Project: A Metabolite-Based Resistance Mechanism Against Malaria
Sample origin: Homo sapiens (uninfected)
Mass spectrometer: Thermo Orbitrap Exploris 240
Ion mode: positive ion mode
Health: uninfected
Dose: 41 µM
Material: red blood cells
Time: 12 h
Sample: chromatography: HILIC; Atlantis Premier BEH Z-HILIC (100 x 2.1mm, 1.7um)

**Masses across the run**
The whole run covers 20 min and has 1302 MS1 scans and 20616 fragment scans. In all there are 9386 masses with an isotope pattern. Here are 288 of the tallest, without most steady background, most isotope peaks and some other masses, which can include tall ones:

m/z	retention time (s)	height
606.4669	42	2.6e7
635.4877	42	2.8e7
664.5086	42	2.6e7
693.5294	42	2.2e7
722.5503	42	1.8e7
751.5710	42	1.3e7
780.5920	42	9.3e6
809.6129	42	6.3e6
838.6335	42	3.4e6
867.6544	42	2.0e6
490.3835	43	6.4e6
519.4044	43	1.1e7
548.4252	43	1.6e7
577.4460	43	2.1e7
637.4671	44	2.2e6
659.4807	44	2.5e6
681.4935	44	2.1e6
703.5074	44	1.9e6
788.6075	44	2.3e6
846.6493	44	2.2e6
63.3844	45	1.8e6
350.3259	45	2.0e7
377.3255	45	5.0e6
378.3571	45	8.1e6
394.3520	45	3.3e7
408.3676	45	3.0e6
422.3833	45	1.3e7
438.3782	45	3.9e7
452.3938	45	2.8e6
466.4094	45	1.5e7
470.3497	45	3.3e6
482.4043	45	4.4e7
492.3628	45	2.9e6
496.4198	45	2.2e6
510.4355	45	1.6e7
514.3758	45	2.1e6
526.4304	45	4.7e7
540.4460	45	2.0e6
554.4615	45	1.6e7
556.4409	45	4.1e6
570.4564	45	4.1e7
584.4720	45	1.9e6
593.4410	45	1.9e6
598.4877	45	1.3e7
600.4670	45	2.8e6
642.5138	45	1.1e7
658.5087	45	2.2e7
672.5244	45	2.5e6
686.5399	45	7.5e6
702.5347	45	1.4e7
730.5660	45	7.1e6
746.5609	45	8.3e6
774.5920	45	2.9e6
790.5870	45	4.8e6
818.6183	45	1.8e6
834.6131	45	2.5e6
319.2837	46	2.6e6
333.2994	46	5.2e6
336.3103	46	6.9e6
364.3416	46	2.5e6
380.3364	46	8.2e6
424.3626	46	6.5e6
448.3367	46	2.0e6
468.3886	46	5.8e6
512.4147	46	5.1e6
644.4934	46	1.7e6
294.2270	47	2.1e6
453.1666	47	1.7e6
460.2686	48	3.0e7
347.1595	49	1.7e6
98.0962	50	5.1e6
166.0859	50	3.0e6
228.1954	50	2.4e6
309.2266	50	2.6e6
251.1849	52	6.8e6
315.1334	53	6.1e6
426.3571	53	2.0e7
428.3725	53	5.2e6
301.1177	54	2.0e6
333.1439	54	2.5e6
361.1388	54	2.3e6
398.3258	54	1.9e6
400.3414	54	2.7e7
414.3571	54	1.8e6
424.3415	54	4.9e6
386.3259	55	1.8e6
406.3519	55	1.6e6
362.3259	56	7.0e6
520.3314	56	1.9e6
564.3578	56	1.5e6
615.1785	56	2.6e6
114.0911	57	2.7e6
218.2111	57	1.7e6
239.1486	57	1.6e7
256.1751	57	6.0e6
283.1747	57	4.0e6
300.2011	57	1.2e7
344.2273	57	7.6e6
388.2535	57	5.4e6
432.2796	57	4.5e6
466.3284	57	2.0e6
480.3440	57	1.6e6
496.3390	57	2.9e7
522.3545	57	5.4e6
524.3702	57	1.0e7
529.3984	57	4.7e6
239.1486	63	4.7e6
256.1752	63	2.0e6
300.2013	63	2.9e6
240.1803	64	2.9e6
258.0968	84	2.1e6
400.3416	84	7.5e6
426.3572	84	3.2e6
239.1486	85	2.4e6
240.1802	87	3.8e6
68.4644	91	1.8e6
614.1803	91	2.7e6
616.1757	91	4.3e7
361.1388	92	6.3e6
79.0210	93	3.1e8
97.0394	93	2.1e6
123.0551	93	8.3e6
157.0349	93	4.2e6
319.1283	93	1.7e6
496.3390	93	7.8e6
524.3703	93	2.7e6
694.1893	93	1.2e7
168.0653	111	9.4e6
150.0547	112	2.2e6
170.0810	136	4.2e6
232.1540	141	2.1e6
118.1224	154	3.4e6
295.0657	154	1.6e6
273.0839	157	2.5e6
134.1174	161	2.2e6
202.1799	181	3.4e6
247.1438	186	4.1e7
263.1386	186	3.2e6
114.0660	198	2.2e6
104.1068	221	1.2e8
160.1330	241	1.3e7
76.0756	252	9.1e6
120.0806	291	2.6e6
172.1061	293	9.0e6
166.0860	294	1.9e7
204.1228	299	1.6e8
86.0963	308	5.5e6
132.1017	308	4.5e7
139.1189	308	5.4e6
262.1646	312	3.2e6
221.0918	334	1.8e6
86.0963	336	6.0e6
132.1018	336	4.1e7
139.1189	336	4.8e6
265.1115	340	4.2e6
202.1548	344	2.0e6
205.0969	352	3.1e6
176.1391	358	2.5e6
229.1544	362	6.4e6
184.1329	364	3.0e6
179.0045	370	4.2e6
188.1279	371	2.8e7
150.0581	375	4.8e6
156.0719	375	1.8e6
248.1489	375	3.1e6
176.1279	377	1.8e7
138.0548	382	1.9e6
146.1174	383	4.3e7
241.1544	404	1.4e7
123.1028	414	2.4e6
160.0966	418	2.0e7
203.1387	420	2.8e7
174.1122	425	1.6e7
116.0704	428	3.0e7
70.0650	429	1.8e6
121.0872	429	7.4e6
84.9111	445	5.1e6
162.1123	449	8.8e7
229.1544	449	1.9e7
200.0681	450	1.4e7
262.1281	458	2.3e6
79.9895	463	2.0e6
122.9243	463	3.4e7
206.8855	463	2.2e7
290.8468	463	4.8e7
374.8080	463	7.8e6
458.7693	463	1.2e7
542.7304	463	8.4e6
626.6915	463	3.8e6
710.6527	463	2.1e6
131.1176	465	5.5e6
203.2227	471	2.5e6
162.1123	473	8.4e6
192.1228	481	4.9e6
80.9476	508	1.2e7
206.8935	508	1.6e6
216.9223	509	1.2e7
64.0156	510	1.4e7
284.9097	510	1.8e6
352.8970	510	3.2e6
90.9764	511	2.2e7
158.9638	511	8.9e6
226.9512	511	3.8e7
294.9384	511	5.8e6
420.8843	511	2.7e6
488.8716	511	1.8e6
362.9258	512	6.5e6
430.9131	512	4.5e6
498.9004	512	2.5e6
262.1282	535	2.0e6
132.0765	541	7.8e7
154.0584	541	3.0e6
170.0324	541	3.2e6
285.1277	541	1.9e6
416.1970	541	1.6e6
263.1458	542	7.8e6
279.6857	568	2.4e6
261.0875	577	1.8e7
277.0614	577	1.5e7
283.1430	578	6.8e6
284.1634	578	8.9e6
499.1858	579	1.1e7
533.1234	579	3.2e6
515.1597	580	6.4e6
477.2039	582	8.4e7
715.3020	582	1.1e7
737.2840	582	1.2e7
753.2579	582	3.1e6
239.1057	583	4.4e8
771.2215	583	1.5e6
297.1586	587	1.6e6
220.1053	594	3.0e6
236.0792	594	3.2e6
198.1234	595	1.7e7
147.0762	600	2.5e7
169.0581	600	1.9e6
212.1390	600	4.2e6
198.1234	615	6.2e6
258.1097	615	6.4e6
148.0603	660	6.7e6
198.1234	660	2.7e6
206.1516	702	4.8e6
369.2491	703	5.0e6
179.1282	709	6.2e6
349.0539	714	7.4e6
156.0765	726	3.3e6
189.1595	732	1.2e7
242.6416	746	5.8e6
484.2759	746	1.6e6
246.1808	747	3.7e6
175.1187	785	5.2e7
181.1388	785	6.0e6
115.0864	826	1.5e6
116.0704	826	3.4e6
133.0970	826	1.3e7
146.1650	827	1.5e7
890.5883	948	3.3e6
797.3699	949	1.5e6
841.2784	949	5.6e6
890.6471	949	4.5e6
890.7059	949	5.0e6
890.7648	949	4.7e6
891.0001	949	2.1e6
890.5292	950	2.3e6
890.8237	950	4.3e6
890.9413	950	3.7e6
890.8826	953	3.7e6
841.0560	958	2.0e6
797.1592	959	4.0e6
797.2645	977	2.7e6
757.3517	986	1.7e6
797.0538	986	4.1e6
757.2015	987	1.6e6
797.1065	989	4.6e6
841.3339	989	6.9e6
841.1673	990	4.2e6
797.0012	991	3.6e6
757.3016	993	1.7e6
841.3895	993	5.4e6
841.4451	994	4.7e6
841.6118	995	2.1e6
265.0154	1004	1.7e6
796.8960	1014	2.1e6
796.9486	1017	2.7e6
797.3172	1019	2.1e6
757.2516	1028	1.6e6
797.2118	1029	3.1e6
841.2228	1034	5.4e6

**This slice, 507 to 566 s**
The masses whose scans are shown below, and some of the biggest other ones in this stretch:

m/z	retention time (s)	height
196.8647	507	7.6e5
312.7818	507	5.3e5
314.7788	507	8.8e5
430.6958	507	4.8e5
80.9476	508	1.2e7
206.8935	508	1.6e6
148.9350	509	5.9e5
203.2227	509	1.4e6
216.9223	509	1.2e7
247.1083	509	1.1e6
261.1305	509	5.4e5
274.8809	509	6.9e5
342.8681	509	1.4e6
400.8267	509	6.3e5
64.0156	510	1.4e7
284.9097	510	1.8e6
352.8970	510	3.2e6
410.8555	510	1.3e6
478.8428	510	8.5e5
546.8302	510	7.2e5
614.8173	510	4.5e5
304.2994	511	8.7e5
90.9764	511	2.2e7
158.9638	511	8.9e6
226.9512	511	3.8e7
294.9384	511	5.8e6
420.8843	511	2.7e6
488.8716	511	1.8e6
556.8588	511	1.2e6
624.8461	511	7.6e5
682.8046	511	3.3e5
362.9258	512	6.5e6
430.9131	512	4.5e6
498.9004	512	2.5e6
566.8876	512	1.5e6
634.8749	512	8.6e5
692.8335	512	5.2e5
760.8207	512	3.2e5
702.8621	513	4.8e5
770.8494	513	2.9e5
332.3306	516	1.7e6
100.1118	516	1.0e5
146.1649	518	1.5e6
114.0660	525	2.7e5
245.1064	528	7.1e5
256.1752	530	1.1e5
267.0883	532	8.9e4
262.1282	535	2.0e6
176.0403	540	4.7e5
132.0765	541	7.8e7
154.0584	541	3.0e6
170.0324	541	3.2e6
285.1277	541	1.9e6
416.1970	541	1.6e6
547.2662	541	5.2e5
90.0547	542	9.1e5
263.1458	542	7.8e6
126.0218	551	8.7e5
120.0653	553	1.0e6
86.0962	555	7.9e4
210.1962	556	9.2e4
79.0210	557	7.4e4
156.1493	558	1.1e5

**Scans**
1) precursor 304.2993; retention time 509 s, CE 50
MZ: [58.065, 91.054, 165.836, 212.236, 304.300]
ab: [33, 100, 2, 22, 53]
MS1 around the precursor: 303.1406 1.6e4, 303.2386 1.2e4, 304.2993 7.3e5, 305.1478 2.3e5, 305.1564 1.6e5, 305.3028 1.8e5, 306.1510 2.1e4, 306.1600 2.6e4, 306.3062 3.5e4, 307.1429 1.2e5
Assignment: Benzododecinium, CCCCCCCCCCCC[N+](C)(C)Cc1ccccc1 or a close isomer (C21H38N, [M]+). Estimated probability 0.97. Class: Benzene and substituted derivatives.
Peaks:
  58.065 C3H8N+
  91.054 C7H7+
  212.236 C14H30N+
  304.300 C21H38N+ (precursor)

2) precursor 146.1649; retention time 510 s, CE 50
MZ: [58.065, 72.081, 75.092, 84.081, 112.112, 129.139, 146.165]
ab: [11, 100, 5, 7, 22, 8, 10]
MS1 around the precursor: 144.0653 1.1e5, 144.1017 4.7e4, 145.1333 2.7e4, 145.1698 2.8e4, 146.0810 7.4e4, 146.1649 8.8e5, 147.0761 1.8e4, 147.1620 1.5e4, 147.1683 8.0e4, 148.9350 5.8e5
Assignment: Neutral formula C7H19N3 ([M+H]+); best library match spermidine, SMILES NCCCCNCCCN. (Organic nitrogen compounds > Organonitrogen compounds).
Peaks:
  58.065 C3H8N+
  72.081 C4H10N+ (piece *CCCCN)
  75.092 C3H11N2+
  129.139 C7H17N2+
  146.165 C7H20N3+ (precursor)

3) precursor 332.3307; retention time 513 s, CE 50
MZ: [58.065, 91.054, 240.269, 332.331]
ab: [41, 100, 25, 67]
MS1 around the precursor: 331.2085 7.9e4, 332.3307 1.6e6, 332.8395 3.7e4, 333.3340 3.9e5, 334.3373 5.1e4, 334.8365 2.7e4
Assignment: Benzyl-dimethyl-tetradecylammonium, CCCCCCCCCCCCCC[N+](C)(C)Cc1ccccc1 or a close isomer (C23H42N, [M]+). Estimated probability 0.97. Class: Benzene and substituted derivatives.
Peaks:
  58.065 C3H8N+
  91.054 C7H7+
  240.269 C16H34N+
  332.331 C23H42N+ (precursor)

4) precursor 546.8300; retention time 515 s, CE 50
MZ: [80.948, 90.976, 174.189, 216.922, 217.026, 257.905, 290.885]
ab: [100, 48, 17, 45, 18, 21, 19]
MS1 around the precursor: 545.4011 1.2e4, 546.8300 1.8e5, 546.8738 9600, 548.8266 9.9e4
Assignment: Likely inorganic or metal-containing ion. Estimated probability 0.80.

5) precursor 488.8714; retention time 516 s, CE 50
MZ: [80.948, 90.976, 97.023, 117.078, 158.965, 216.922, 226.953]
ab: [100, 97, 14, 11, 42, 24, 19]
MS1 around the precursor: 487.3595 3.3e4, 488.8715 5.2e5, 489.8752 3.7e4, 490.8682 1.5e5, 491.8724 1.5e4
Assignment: Likely inorganic or metal-containing ion. Estimated probability 0.80.

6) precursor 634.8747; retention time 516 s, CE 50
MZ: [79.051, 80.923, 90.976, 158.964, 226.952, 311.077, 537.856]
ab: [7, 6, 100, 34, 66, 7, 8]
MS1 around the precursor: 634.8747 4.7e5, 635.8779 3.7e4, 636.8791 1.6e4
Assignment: Likely salt cluster ion. Estimated probability 0.80.

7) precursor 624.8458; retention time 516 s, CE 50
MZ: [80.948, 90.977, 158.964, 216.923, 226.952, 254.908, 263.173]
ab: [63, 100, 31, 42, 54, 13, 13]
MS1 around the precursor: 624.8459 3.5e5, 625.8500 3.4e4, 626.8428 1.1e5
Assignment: Likely inorganic or metal-containing ion. Estimated probability 0.80.

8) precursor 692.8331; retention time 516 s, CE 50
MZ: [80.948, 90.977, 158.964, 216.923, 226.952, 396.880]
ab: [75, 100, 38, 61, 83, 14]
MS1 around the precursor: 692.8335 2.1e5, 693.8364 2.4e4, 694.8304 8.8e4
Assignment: Likely inorganic or metal-containing ion. Estimated probability 0.80.

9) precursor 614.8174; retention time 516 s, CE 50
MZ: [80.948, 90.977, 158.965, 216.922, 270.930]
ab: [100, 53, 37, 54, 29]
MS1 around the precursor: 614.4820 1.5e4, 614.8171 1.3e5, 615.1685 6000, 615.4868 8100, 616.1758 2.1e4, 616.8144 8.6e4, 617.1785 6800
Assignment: Likely inorganic or metal-containing ion. Estimated probability 0.80.

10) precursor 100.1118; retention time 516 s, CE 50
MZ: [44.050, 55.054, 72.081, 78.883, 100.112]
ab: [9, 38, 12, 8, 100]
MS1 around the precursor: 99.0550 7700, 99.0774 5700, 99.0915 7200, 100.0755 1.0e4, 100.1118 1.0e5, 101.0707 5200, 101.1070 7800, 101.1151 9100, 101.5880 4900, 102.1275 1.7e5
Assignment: Likely formula C6H13N ([M+H]+, ion C6H14N+). Estimated probability 0.88.
Ranked candidates for C6H13N [M+H]+:
  Hexamethyleneimine, C1CCCNCC1: 0.24
  other: 0.76
Peaks:
  44.050 C2H6N+
  55.054 C4H7+
  72.081 C4H10N+
  100.112 C6H14N+ (precursor)

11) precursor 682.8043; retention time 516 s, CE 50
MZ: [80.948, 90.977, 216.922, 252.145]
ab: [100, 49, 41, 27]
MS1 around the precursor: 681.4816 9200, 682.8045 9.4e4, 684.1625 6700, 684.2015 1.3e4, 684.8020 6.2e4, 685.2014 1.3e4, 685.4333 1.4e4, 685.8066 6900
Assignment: Likely salt cluster ion: C8O8Cl2F12Na7+. Estimated probability 0.72.

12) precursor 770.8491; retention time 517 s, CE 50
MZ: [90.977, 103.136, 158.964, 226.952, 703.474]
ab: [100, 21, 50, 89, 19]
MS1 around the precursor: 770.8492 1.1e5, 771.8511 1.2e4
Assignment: Likely salt cluster ion. A better scan would help confirm this. Estimated probability 0.88.

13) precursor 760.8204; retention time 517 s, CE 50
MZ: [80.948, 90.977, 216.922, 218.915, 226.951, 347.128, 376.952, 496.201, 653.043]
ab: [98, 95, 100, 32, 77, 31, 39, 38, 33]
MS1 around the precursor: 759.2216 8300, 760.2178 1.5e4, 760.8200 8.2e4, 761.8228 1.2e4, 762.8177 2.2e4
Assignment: Likely salt cluster ion: C10H10O20ClNa12+. Estimated probability 0.76.

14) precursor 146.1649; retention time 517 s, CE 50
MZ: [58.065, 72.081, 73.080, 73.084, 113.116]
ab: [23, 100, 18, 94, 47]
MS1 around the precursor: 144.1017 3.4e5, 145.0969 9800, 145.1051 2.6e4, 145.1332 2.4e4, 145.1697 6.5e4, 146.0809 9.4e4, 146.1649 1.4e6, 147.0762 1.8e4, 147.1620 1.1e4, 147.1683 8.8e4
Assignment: Tentatively spermidine, NCCCCNCCCN or a related isomer (C7H19N3, [M+H]+). Some main peaks are unassigned, so the spectrum may be mixed.

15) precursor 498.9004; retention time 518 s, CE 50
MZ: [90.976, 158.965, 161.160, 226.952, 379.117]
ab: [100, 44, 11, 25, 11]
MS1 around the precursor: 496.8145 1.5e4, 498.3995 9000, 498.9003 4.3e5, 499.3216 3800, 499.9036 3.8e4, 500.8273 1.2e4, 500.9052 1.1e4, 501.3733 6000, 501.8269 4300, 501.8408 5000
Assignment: Likely salt cluster ion. Estimated probability 0.96.

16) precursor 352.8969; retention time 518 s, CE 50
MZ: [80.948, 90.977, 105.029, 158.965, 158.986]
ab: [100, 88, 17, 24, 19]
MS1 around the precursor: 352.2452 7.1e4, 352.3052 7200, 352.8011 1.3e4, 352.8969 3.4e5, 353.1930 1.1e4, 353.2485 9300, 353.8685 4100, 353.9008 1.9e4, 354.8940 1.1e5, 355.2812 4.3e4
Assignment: Likely inorganic or metal-containing ion. Estimated probability 0.65.

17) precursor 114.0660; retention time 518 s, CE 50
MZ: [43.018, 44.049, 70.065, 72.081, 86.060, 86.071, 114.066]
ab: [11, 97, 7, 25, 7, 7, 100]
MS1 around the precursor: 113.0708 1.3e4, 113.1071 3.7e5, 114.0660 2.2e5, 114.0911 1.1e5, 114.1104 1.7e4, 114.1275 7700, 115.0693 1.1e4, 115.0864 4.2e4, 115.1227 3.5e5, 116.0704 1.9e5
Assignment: Likely Creatinine, CN1CC(=O)NC1=N (C4H7N3O, [M+H]+). Estimated probability 0.87. Class: Carboxylic acids and derivatives.
Ranked candidates for C4H7N3O [M+H]+:
  Creatinine, CN1CC(=O)NC1=N: 0.87
  other: 0.13
Peaks:
  43.018 C2H3O+
  44.049 C2H6N+
  86.071 C3H8N3+
  114.066 C4H8N3O+ (precursor)

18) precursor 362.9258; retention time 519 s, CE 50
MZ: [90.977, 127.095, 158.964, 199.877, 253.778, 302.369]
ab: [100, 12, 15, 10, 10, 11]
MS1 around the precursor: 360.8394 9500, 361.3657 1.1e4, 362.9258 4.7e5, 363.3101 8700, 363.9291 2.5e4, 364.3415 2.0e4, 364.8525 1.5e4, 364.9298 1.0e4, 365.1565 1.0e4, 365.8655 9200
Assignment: Likely salt cluster ion. Estimated probability 0.65.

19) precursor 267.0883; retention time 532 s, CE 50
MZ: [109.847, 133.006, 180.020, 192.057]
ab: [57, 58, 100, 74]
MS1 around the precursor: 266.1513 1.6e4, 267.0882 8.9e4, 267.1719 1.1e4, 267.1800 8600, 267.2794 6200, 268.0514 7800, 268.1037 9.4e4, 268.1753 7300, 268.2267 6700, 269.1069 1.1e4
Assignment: Ion formula C9H16N4NaO2S+; adduct and structure open. This ion alone may not settle the call. Estimated probability 0.93.
Peaks:
  133.006 C3H5N2O2S+
  180.020 C5H7N3NaOS+
  192.057 C7H11N3NaS+

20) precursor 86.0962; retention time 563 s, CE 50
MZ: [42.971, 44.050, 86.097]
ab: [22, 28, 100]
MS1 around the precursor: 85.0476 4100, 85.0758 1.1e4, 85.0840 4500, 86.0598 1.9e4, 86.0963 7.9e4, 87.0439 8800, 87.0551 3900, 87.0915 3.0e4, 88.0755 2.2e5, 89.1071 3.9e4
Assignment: Likely formula C5H11N ([M+H]+, ion C5H12N+). A better scan would help confirm this. Estimated probability 0.82.
Ranked candidates:
  Piperidine, C1CCNCC1 as [M+H]+: 0.28
  4-aminopentan-2-ol, CC(N)CC(C)O as [M+H-H2O]+: 0.05
  3-methylbutan-1-imine, CC(C)CC=N as [M+H]+: 0.03
  other: 0.64
Peaks:
  44.050 C2H6N+
  86.097 C5H12N+ (precursor)

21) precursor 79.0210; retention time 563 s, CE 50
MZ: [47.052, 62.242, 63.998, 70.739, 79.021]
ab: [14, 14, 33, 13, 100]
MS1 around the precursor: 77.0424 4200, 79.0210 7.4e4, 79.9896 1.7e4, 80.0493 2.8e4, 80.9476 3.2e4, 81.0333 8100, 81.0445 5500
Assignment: Ion formula C2H7OS+; adduct and structure open. A better scan would help confirm this.

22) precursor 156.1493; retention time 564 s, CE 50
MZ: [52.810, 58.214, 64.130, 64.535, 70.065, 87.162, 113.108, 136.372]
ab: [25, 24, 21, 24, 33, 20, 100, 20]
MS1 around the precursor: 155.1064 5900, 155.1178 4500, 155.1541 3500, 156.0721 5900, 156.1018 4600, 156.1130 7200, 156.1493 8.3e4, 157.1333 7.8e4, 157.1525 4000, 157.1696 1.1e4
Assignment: Likely formula C8H17N3 ([M+H]+, ion C8H18N3+). Some main peaks are unassigned, so the spectrum may be mixed.

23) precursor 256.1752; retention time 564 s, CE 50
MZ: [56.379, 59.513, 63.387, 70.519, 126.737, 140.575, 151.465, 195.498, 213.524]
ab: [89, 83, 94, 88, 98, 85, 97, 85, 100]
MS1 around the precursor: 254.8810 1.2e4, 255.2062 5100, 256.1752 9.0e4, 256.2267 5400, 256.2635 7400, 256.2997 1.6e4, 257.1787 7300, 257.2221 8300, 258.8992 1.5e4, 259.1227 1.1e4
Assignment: Ion formula C10H26NO6+; adduct and structure open. This ion alone may not settle the call. Some main peaks are unassigned, so the spectrum may be mixed.

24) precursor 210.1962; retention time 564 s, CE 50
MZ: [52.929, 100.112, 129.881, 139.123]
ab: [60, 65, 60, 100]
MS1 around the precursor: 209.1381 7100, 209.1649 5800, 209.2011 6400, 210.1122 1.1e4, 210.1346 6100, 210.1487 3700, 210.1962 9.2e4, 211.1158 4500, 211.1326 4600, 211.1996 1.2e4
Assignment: Tentative composition C12H24N3+. Estimated probability 0.90.
Ranked candidates for C12H23N3 [M+H]+:
  CN=C(NC1CC1C)N1CCC(C)(C)C1: 0.16
  other: 0.84
Peaks:
  100.112 C6H14N+
  139.123 C8H15N2+

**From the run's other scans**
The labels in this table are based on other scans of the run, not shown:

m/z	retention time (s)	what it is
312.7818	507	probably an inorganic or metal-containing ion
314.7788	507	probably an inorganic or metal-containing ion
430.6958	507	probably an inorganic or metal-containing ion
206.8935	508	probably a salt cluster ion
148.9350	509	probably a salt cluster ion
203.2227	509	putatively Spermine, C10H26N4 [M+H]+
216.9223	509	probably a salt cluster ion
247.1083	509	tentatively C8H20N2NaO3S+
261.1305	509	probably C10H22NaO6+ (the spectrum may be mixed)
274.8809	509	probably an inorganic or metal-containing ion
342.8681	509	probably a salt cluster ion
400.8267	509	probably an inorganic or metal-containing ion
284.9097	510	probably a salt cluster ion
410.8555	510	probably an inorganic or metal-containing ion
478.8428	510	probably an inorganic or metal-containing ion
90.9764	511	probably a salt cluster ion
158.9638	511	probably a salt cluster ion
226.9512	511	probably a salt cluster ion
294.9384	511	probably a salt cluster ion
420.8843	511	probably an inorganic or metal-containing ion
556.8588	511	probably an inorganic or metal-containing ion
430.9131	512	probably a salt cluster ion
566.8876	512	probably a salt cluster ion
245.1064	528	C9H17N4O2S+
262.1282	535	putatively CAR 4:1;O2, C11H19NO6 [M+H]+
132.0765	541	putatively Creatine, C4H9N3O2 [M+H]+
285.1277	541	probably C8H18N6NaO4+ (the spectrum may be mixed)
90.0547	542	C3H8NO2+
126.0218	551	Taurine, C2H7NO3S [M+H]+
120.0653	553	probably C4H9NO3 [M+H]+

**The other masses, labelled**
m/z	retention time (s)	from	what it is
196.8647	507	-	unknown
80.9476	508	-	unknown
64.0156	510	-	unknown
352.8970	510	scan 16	probably an inorganic or metal-containing ion
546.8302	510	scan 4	probably an inorganic or metal-containing ion
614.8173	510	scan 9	probably an inorganic or metal-containing ion
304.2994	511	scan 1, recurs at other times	Benzododecinium or an isomer, C21H38N [M]+, usually a lab contaminant (perhaps background, or a peak's tail)
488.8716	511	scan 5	probably an inorganic or metal-containing ion
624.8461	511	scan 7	probably an inorganic or metal-containing ion
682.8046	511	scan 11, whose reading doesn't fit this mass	unknown
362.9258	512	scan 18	probably a salt cluster ion
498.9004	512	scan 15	probably a salt cluster ion
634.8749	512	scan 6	probably a salt cluster ion
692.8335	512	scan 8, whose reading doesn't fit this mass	unknown
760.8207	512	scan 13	probably a salt cluster ion
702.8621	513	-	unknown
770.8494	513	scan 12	probably a salt cluster ion
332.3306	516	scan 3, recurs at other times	Benzyl-dimethyl-tetradecylammonium or an isomer, C23H42N [M]+, usually a lab contaminant (perhaps background, or a peak's tail)
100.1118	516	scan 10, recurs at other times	probably C6H13N [M+H]+ (perhaps background, or a peak's tail)
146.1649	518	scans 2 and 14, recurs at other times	putatively spermidine, C7H19N3 [M+H]+ (perhaps background, or a peak's tail)
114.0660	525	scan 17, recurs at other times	likely Creatinine, C4H7N3O [M+H]+ (perhaps background, or a peak's tail)
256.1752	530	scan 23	probably C10H26NO6+ (the spectrum may be mixed)
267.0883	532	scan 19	probably C9H16N4NaO2S+
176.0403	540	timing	probably [M+2Na-H]+ of the molecule that gives 132.0765 (putatively Creatine)
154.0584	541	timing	probably [M+Na]+ of the molecule that gives 132.0765 (putatively Creatine)
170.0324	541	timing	probably [M+K]+ of the molecule that gives 132.0765 (putatively Creatine)
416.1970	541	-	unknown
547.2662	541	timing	probably [2M+Na]+ of the molecule that gives 285.1277 (C8H18N6O4)
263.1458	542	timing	probably [2M+H]+ of the molecule that gives 132.0765 (putatively Creatine)
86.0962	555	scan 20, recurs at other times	probably C5H11N [M+H]+ (perhaps background, or a peak's tail)
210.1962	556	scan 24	tentatively C12H24N3+
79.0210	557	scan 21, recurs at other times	probably C2H7OS+ (perhaps background, or a peak's tail)
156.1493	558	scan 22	probably C8H17N3 [M+H]+ (the spectrum may be mixed)

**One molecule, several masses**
- At 541 s, 5 masses probably come from one molecule, putatively Creatine (C4H9N3O2): 132.0765 [M+H]+, 154.0584 [M+Na]+, 170.0324 [M+K]+, 176.0403 [M+2Na-H]+ and 263.1458 [2M+H]+.
- At 541 s, 2 masses probably come from one molecule, C8H18N6O4: 285.1277 [M+Na]+ and 547.2662 [2M+Na]+.